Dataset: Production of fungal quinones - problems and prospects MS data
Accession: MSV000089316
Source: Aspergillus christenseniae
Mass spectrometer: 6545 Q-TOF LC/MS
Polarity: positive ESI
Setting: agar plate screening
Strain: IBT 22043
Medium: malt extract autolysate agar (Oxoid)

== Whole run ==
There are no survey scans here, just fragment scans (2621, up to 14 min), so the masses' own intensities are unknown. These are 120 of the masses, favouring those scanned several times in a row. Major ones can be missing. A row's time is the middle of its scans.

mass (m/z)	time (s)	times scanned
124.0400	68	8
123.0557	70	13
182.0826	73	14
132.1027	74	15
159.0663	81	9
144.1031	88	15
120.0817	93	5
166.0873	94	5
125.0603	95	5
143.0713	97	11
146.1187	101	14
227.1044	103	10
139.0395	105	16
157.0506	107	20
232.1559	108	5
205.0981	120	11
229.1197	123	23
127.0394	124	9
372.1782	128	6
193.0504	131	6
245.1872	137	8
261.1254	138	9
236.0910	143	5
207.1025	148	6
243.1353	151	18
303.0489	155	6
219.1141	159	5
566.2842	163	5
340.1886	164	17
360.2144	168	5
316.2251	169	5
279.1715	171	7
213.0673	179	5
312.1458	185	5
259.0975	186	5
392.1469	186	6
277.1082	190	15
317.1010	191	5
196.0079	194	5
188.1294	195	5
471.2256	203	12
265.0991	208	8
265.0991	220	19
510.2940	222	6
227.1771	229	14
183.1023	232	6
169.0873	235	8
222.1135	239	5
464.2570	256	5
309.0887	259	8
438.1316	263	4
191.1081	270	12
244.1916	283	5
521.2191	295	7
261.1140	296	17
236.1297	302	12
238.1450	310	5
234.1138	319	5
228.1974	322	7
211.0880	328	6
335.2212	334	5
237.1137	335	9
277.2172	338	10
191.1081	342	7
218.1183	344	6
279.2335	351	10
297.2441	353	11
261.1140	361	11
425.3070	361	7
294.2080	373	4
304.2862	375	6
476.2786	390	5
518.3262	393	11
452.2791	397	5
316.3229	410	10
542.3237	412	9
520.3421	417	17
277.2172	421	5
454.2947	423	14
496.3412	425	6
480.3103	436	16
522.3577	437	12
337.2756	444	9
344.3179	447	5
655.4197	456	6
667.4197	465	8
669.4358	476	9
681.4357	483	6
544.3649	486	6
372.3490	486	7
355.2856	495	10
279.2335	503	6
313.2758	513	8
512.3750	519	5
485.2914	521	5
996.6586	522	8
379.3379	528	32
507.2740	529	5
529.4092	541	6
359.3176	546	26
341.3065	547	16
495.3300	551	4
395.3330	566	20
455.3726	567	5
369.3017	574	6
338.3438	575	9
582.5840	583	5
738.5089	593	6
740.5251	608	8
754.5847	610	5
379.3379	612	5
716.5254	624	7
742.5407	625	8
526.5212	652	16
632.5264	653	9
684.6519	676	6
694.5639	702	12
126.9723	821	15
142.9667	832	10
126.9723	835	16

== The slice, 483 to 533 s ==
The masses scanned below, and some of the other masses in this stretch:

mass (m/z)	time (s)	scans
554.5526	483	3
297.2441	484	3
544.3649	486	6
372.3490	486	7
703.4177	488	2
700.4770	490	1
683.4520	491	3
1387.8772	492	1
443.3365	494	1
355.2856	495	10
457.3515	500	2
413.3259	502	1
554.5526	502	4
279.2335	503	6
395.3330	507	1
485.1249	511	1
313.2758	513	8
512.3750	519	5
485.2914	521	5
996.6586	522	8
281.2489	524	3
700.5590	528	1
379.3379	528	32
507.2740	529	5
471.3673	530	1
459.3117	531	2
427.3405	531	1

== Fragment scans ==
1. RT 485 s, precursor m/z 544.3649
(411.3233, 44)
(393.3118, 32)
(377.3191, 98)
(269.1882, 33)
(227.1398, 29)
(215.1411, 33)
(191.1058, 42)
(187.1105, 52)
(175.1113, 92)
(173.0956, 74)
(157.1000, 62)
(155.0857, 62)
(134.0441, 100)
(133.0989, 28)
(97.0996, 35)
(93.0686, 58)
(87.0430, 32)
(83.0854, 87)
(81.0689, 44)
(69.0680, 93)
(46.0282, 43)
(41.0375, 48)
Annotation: Likely formula C32H49NO6 ([M+H]+, ion C32H50NO6+). This scan alone may not settle the call. Confidence 0.72.
Fragment ions: 41.0375: C3H5+; 46.0282: CH4NO+; 81.0689: C6H9+; 83.0854: C6H11+; 87.0430: C4H7O2+; 93.0686: C7H9+; 97.0996: C7H13+; 134.0441: C4H8NO4+; 157.1000: C12H13+; 173.0956: C12H13O+; 175.1113: C12H15O+; 187.1105: C13H15O+; 191.1058: C12H15O2+; 215.1411: C15H19O+; 269.1882: C19H25O+; 377.3191: C28H41+; 393.3118: C28H41O+; 411.3233: C28H43O2+

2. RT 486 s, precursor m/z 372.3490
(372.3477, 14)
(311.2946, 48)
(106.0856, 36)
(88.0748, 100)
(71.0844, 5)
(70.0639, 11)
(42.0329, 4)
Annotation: Likely formula C22H45NO3 ([M+H]+, ion C22H46NO3+). Confidence 0.98. Likely class: Fatty Acyls.
Fragment ions: 70.0639: C4H8N+; 71.0844: C5H11+; 88.0748: C4H10NO+; 106.0856: C4H12NO2+; 372.3477: C22H46NO3+ (precursor)
Structure candidates for C22H45NO3 [M+H]+, most likely first: N,N-bis(2-hydroxyethyl)octadecanamide, CCCCCCCCCCCCCCCCCC(=O)N(CCO)CCO, p=28%; 2-(2-hydroxyethylamino)ethyl octadecanoate, CCCCCCCCCCCCCCCCCC(=O)OCCNCCO, p=24%; not listed, p=48%

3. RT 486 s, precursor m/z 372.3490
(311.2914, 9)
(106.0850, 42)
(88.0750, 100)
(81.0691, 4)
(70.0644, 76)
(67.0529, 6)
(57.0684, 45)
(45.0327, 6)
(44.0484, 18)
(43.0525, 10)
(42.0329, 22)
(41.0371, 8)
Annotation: Likely formula C22H45NO3 ([M+H]+, ion C22H46NO3+). Confidence 0.99. Likely class: Fatty Acyls.
Fragment ions: 42.0329: C2H4N+; 44.0484: C2H6N+; 45.0327: C2H5O+; 67.0529: C5H7+; 70.0644: C4H8N+; 88.0750: C4H10NO+; 106.0850: C4H12NO2+; 311.2914: C20H39O2+ loss of C2H7NO
Structure candidates for C22H45NO3 [M+H]+, most likely first: N,N-bis(2-hydroxyethyl)octadecanamide, CCCCCCCCCCCCCCCCCC(=O)N(CCO)CCO, p=24%; not listed, p=76%

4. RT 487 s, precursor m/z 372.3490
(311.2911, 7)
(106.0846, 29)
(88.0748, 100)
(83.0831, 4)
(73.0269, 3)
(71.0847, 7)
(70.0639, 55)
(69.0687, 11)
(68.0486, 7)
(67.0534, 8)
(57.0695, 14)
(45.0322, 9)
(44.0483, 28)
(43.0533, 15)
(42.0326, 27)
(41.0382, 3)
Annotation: Likely formula C22H45NO3 ([M+H]+, ion C22H46NO3+). Confidence 0.99. Likely class: Fatty Acyls.
Fragment ions: 42.0326: C2H4N+; 43.0533: C3H7+; 44.0483: C2H6N+; 57.0695: C4H9+; 67.0534: C5H7+; 68.0486: C4H6N+; 69.0687: C5H9+; 70.0639: C4H8N+; 71.0847: C5H11+; 88.0748: C4H10NO+; 106.0846: C4H12NO2+; 311.2911: C20H39O2+ loss of C2H7NO
Structure candidates for C22H45NO3 [M+H]+, most likely first: N,N-bis(2-hydroxyethyl)octadecanamide, CCCCCCCCCCCCCCCCCC(=O)N(CCO)CCO, p=24%; not listed, p=76%

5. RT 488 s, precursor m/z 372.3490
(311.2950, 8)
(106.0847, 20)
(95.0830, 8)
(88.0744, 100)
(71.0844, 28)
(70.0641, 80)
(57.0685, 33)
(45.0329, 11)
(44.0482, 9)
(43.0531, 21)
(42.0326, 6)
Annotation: Likely formula C22H45NO3 ([M+H]+, ion C22H46NO3+). Confidence 1.00. Likely class: Fatty Acyls.
Fragment ions: 42.0326: C2H4N+; 43.0531: C3H7+; 44.0482: C2H6N+; 45.0329: C2H5O+; 57.0685: C4H9+; 70.0641: C4H8N+; 71.0844: C5H11+; 88.0744: C4H10NO+; 106.0847: C4H12NO2+
Structure candidates for C22H45NO3 [M+H]+, most likely first: N,N-bis(2-hydroxyethyl)octadecanamide, CCCCCCCCCCCCCCCCCC(=O)N(CCO)CCO, p=24%; not listed, p=76%

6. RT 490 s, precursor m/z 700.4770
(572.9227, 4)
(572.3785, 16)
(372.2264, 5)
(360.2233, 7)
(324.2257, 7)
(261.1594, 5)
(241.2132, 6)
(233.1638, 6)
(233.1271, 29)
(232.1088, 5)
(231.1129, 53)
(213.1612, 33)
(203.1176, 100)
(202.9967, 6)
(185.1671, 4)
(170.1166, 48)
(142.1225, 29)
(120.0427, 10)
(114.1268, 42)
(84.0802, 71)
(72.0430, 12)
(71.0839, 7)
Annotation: By mass alone: 170.1166 C9H16NO2+, 142.1225 C8H16NO+, 114.1268 C7H16N+, 84.0802 C5H10N+, 72.0430 C3H6NO+. No confident formula. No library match.

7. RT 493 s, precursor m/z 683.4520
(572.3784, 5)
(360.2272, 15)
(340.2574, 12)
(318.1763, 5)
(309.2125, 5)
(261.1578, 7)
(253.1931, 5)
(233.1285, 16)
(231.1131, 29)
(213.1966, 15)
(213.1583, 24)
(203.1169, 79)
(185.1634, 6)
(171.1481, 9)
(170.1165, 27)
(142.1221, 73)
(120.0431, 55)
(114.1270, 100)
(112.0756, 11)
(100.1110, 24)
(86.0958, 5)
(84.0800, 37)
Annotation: By mass alone: 142.1221 C8H16NO+, 114.1270 C7H16N+, 112.0756 C6H10NO+, 100.1110 C6H14N+, 84.0800 C5H10N+. No confident formula. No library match.

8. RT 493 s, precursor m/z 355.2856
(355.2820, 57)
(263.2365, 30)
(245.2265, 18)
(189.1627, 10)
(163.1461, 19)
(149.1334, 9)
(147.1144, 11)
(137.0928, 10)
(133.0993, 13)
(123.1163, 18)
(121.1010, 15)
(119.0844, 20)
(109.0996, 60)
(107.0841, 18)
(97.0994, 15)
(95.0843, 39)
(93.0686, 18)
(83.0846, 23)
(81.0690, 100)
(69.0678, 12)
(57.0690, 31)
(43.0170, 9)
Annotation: Composition C21H39O4+; not identified further. Confidence 1.00.
Fragment ions: 43.0170: C2H3O+; 57.0690: C4H9+; 81.0690: C6H9+; 83.0846: C6H11+; 93.0686: C7H9+; 95.0843: C7H11+; 107.0841: C8H11+; 109.0996: C8H13+; 119.0844: C9H11+; 121.1010: C9H13+; 123.1163: C9H15+; 133.0993: C10H13+; 163.1461: C12H19+; 189.1627: C14H21+; 263.2365: C18H31O+ loss of C3H8O3; 355.2820: C21H39O4+ (precursor)

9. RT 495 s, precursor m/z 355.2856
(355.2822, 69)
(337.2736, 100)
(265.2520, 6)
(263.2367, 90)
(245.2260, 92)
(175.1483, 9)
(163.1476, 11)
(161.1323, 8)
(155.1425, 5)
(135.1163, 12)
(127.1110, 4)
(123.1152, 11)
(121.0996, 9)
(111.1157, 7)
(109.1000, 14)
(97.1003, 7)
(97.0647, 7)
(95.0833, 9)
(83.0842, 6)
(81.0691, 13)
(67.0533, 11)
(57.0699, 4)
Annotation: MG 18:2, C21H38O4, [M+H]+ (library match). Belongs to monoacylglycerol.
Fragment ions: 81.0691: C6H9+; 83.0842: C6H11+; 97.0647: C6H9O+; 97.1003: C7H13+; 109.1000: C8H13+; 111.1157: C8H15+; 121.0996: C9H13+; 123.1152: C9H15+; 135.1163: C10H15+; 155.1425: C10H19O+; 161.1323: C12H17+; 163.1476: C12H19+; 245.2260: C18H29+; 265.2520: C18H33O+ loss of C3H6O3; 355.2822: C21H39O4+ (precursor)

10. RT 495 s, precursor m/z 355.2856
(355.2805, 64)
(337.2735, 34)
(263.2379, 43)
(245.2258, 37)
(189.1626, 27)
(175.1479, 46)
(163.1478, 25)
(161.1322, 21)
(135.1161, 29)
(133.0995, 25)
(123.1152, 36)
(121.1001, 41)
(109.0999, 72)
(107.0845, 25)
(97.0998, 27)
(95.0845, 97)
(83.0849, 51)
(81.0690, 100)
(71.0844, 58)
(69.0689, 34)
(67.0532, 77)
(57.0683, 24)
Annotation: Likely formula C21H38O4 ([M+H]+, ion C21H39O4+). Confidence 0.95.
Fragment ions: 67.0532: C5H7+; 69.0689: C5H9+; 71.0844: C5H11+; 81.0690: C6H9+; 83.0849: C6H11+; 95.0845: C7H11+; 97.0998: C7H13+; 107.0845: C8H11+; 109.0999: C8H13+; 121.1001: C9H13+; 123.1152: C9H15+; 133.0995: C10H13+; 135.1161: C10H15+; 161.1322: C12H17+; 163.1478: C12H19+; 189.1626: C14H21+; 245.2258: C18H29+; 355.2805: C21H39O4+ (precursor)

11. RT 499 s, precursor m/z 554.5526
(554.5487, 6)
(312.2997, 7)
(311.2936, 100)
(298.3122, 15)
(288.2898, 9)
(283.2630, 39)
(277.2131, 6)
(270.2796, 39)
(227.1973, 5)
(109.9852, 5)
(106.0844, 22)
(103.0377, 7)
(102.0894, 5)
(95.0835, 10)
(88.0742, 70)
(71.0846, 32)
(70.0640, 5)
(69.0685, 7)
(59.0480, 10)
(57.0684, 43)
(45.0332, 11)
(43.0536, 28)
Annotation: Composition C35H72NO3+; not identified further. Confidence 0.99.
Fragment ions: 43.0536: C3H7+; 45.0332: C2H5O+; 59.0480: C3H7O+; 69.0685: C5H9+; 71.0846: C5H11+; 103.0377: C4H7O3+; 311.2936: C20H39O2+; 554.5487: C35H72NO3+ (precursor)

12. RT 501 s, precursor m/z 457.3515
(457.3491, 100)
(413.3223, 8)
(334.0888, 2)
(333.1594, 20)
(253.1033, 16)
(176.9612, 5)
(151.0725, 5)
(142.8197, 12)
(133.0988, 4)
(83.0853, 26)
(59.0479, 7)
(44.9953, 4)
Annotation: By mass alone: 83.0853 C6H11+, 59.0479 C3H7O+. No confident formula. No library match.

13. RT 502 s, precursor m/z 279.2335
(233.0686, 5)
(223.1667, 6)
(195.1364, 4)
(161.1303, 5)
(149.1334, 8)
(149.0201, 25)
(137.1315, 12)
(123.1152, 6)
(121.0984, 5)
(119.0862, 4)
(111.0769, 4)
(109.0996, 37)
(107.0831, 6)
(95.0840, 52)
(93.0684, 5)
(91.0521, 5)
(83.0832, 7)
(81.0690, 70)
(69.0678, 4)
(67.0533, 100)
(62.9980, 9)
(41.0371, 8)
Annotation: Composition C18H31O2+; not identified further. Confidence 1.00. Likely class: Fatty Acyls.
Fragment ions: 67.0533: C5H7+; 81.0690: C6H9+; 93.0684: C7H9+; 95.0840: C7H11+; 109.0996: C8H13+; 123.1152: C9H15+; 137.1315: C10H17+; 223.1667: C14H23O2+ loss of C4H8

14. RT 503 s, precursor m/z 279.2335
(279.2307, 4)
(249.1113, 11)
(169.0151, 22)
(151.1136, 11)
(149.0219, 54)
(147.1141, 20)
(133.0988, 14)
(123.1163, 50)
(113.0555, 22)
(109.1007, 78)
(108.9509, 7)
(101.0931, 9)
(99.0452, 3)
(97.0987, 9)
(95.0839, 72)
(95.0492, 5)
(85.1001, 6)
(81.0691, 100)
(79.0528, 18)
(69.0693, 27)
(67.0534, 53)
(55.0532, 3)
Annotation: Composition C18H31O2+; not identified further. Confidence 1.00. Likely class: Fatty Acyls.
Fragment ions: 67.0534: C5H7+; 69.0693: C5H9+; 79.0528: C6H7+; 81.0691: C6H9+; 85.1001: C6H13+; 95.0492: C6H7O+; 95.0839: C7H11+; 109.1007: C8H13+; 123.1163: C9H15+; 279.2307: C18H31O2+ (precursor)

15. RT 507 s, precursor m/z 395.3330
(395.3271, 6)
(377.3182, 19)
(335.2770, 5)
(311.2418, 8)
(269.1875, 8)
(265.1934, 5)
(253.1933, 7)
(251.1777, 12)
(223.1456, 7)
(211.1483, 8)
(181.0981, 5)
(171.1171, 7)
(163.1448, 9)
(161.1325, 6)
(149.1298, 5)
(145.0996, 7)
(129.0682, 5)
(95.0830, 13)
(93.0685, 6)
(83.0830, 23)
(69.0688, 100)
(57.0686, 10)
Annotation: Likely formula C28H42O ([M+H]+, ion C28H43O+). Confidence 0.72. Likely class: Steroids and steroid derivatives.
Fragment ions: 57.0686: C4H9+; 69.0688: C5H9+; 93.0685: C7H9+; 129.0682: C10H9+; 145.0996: C11H13+; 223.1456: C17H19+; 251.1777: C19H23+; 253.1933: C19H25+; 265.1934: C20H25+; 269.1875: C19H25O+; 377.3182: C28H41+ loss of H2O; 395.3271: C28H43O+ (precursor)
Structure candidates, most likely first: CC(C)C(C)C=CC(C)C1CC=C2C3=C(CCC21C)C1(C)CCC(O)CC1=CC3 as [M+H]+, p=34%; Cerevisterol, CC(C)C(C)C=CC(C)C1CCC2C3=CC(O)C4(O)CC(O)CCC4(C)C3CCC21C as [M+H-2H2O]+, p=14%; not listed, p=52%

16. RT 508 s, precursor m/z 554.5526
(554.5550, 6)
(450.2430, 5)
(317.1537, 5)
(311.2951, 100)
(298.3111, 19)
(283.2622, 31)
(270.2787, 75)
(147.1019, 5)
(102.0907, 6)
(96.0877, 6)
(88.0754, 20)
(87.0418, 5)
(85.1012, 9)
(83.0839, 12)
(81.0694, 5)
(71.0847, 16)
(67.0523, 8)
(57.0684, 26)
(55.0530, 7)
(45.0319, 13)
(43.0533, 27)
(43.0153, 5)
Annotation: By mass alone: 102.0907 C5H12NO+, 88.0754 C4H10NO+, 85.1012 C6H13+, 71.0847 C5H11+, 55.0530 C4H7+, 43.0533 C3H7+. No confident formula. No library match.

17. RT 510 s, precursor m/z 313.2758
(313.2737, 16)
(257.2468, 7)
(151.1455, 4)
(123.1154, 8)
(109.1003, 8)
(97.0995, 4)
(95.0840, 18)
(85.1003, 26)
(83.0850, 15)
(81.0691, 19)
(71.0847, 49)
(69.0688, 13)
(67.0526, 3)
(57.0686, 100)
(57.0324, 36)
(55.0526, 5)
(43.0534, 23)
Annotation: Composition C19H37O3+; not identified further. Confidence 1.00. Likely class: Glycerolipids.
Fragment ions: 43.0534: C3H7+; 57.0324: C3H5O+; 57.0686: C4H9+; 69.0688: C5H9+; 71.0847: C5H11+; 81.0691: C6H9+; 83.0850: C6H11+; 85.1003: C6H13+; 95.0840: C7H11+; 97.0995: C7H13+; 109.1003: C8H13+; 123.1154: C9H15+; 257.2468: C16H33O2+ loss of C3H4O; 313.2737: C19H37O3+ (precursor)

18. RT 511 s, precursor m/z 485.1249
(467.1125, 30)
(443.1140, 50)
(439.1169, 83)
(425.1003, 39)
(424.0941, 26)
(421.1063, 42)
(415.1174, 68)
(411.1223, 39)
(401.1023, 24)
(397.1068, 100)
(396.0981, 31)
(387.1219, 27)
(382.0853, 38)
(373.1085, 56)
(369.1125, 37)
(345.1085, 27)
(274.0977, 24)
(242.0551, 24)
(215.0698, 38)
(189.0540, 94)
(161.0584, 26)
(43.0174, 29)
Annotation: By mass alone: 43.0174 C2H3O+. No confident formula. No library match.

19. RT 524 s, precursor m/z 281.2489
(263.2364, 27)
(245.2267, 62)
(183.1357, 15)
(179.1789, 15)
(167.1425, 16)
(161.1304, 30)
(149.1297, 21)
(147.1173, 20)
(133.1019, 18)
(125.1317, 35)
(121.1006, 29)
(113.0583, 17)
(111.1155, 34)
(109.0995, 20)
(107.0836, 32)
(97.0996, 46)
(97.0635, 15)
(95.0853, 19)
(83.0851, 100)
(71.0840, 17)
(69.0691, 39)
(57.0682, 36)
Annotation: Composition C18H33O2+; not identified further. Confidence 1.00. Likely class: Fatty Acyls.
Fragment ions: 69.0691: C5H9+; 83.0851: C6H11+; 95.0853: C7H11+; 97.0635: C6H9O+; 97.0996: C7H13+; 109.0995: C8H13+; 111.1155: C8H15+; 113.0583: C6H9O2+; 121.1006: C9H13+; 125.1317: C9H17+; 167.1425: C11H19O+; 179.1789: C13H23+; 183.1357: C11H19O2+ loss of C7H14; 263.2364: C18H31O+ loss of H2O

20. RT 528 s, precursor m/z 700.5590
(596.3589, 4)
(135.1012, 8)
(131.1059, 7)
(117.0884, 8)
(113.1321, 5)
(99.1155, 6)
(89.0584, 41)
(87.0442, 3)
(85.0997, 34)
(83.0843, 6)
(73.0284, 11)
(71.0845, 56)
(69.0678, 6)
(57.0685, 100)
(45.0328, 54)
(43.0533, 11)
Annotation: Likely formula C36H74O11 ([M+NH4]+, ion C36H78NO11+). Confidence 0.89. Likely class: Organooxygen compounds.
Fragment ions: 43.0533: C3H7+; 45.0328: C2H5O+; 57.0685: C4H9+; 71.0845: C5H11+; 73.0284: C3H5O2+; 83.0843: C6H11+; 85.0997: C6H13+; 89.0584: C4H9O2+; 99.1155: C7H15+; 113.1321: C8H17+; 131.1059: C7H15O2+; 135.1012: C6H15O3+
Structure candidates for C36H74O11 [M+NH4]+, most likely first: CCCCCCCCCCCCOCC(C)OCC(C)OCC(C)OCC(C)OCCOCCOCCOCCOCCOCCO, p=10%; CCCCCCCCCCCCOCCOCCOCCOCCOCCOCCOCCOCCOCCOCCOCCCC, p=9%; CCCCCCCCCCCCCCCCOCCOCCOCCOCCOCCOCCOCCOCCOCCOCCO, p=8%; not listed, p=73%

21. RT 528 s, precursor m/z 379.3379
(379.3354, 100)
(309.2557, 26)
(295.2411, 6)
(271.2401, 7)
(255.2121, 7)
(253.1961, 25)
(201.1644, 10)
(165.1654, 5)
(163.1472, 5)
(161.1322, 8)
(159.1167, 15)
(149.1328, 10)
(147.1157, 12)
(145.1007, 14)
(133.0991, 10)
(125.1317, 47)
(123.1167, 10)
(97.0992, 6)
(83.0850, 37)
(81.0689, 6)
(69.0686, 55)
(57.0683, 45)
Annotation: Composition C28H43+; not identified further. Confidence 1.00. Likely class: Steroids and steroid derivatives.
Fragment ions: 69.0686: C5H9+; 81.0689: C6H9+; 83.0850: C6H11+; 123.1167: C9H15+; 125.1317: C9H17+; 145.1007: C11H13+; 147.1157: C11H15+; 161.1322: C12H17+; 163.1472: C12H19+; 271.2401: C20H31+; 295.2411: C22H31+ loss of C6H12; 309.2557: C23H33+ loss of C5H10; 379.3354: C28H43+ (precursor)
Structure candidates, most likely first: Ergosterol, CC(C)C(C)C=CC(C)C1CCC2C3=CC=C4CC(O)CCC4(C)C3CCC21C as [M+H-H2O]+, p=26%; CC(C)C(C)C=CC(C)C1CCC2C3C(O)C=C4CC(O)CCC4(C)C3CCC12C as [M+H-2H2O]+, p=8%; CC1=C(C=CC2=CCCC3(C)C2CCC3C(C)C=CC(C)C(C)C)CC(O)CC1 as [M+H-H2O]+, p=4%; ergosta-7,22-diene-3beta,6beta-diol, CC(C)C(C)C=CC(C)C1CCC2C3=CC(O)C4CC(O)CCC4(C)C3CCC21C as [M+H-2H2O]+, p=3%; not listed, p=59%

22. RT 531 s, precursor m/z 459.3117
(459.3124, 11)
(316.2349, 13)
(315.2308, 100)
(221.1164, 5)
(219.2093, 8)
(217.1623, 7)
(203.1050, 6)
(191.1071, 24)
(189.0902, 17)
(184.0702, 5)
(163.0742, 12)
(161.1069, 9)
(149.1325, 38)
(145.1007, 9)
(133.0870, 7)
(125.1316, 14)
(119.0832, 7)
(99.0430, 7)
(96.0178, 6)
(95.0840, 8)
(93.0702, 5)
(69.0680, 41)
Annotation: Likely formula C28H42O5 ([M+H]+, ion C28H43O5+). Confidence 0.81. Likely class: Prenol lipids. This scan alone may not settle the call.
Fragment ions: 93.0702: C7H9+; 95.0840: C7H11+; 99.0430: C5H7O2+; 125.1316: C9H17+; 145.1007: C11H13+; 163.0742: C10H11O2+; 189.0902: C12H13O2+; 203.1050: C13H15O2+; 219.2093: C16H27+; 221.1164: C13H17O3+; 315.2308: C21H31O2+; 459.3124: C28H43O5+ (precursor)
Structure candidates for C28H42O5 [M+H]+, most likely first: Chaxine B, CC(C)C(C)C=CC(C)C1CCC2C(=CC(=O)OC3(C)CCC(O)CC3=O)C(=O)CCC21C, p=34%; CC(C)C(C)C=CC(C)C1CCC2C(=CC(=O)OC3CCC(C)(O)C(=O)C3)C(=O)CCC21C, p=17%; not listed, p=49%

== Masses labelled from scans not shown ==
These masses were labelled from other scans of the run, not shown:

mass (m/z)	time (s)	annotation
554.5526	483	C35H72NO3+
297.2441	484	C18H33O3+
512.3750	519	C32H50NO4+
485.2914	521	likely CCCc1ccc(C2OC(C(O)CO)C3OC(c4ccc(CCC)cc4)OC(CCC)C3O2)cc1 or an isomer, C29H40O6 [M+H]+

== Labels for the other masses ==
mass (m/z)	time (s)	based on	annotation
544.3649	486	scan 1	probably C32H49NO6 [M+H]+
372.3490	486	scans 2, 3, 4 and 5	probably C22H45NO3 [M+H]+
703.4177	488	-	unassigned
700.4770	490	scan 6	unassigned
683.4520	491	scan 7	unassigned
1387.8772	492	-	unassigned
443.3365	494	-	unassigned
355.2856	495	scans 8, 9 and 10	putatively MG 18:2, C21H38O4 [M+H]+
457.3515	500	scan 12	unassigned
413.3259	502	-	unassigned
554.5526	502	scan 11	C35H72NO3+
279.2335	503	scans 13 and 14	C18H31O2+
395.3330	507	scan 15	probably C28H42O [M+H]+
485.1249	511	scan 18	unassigned
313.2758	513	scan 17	C19H37O3+
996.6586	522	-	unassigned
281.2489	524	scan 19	C18H33O2+
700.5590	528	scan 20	probably C36H74O11 [M+NH4]+
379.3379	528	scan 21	C28H43+
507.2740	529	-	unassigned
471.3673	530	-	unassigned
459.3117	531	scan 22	probably C28H42O5 [M+H]+
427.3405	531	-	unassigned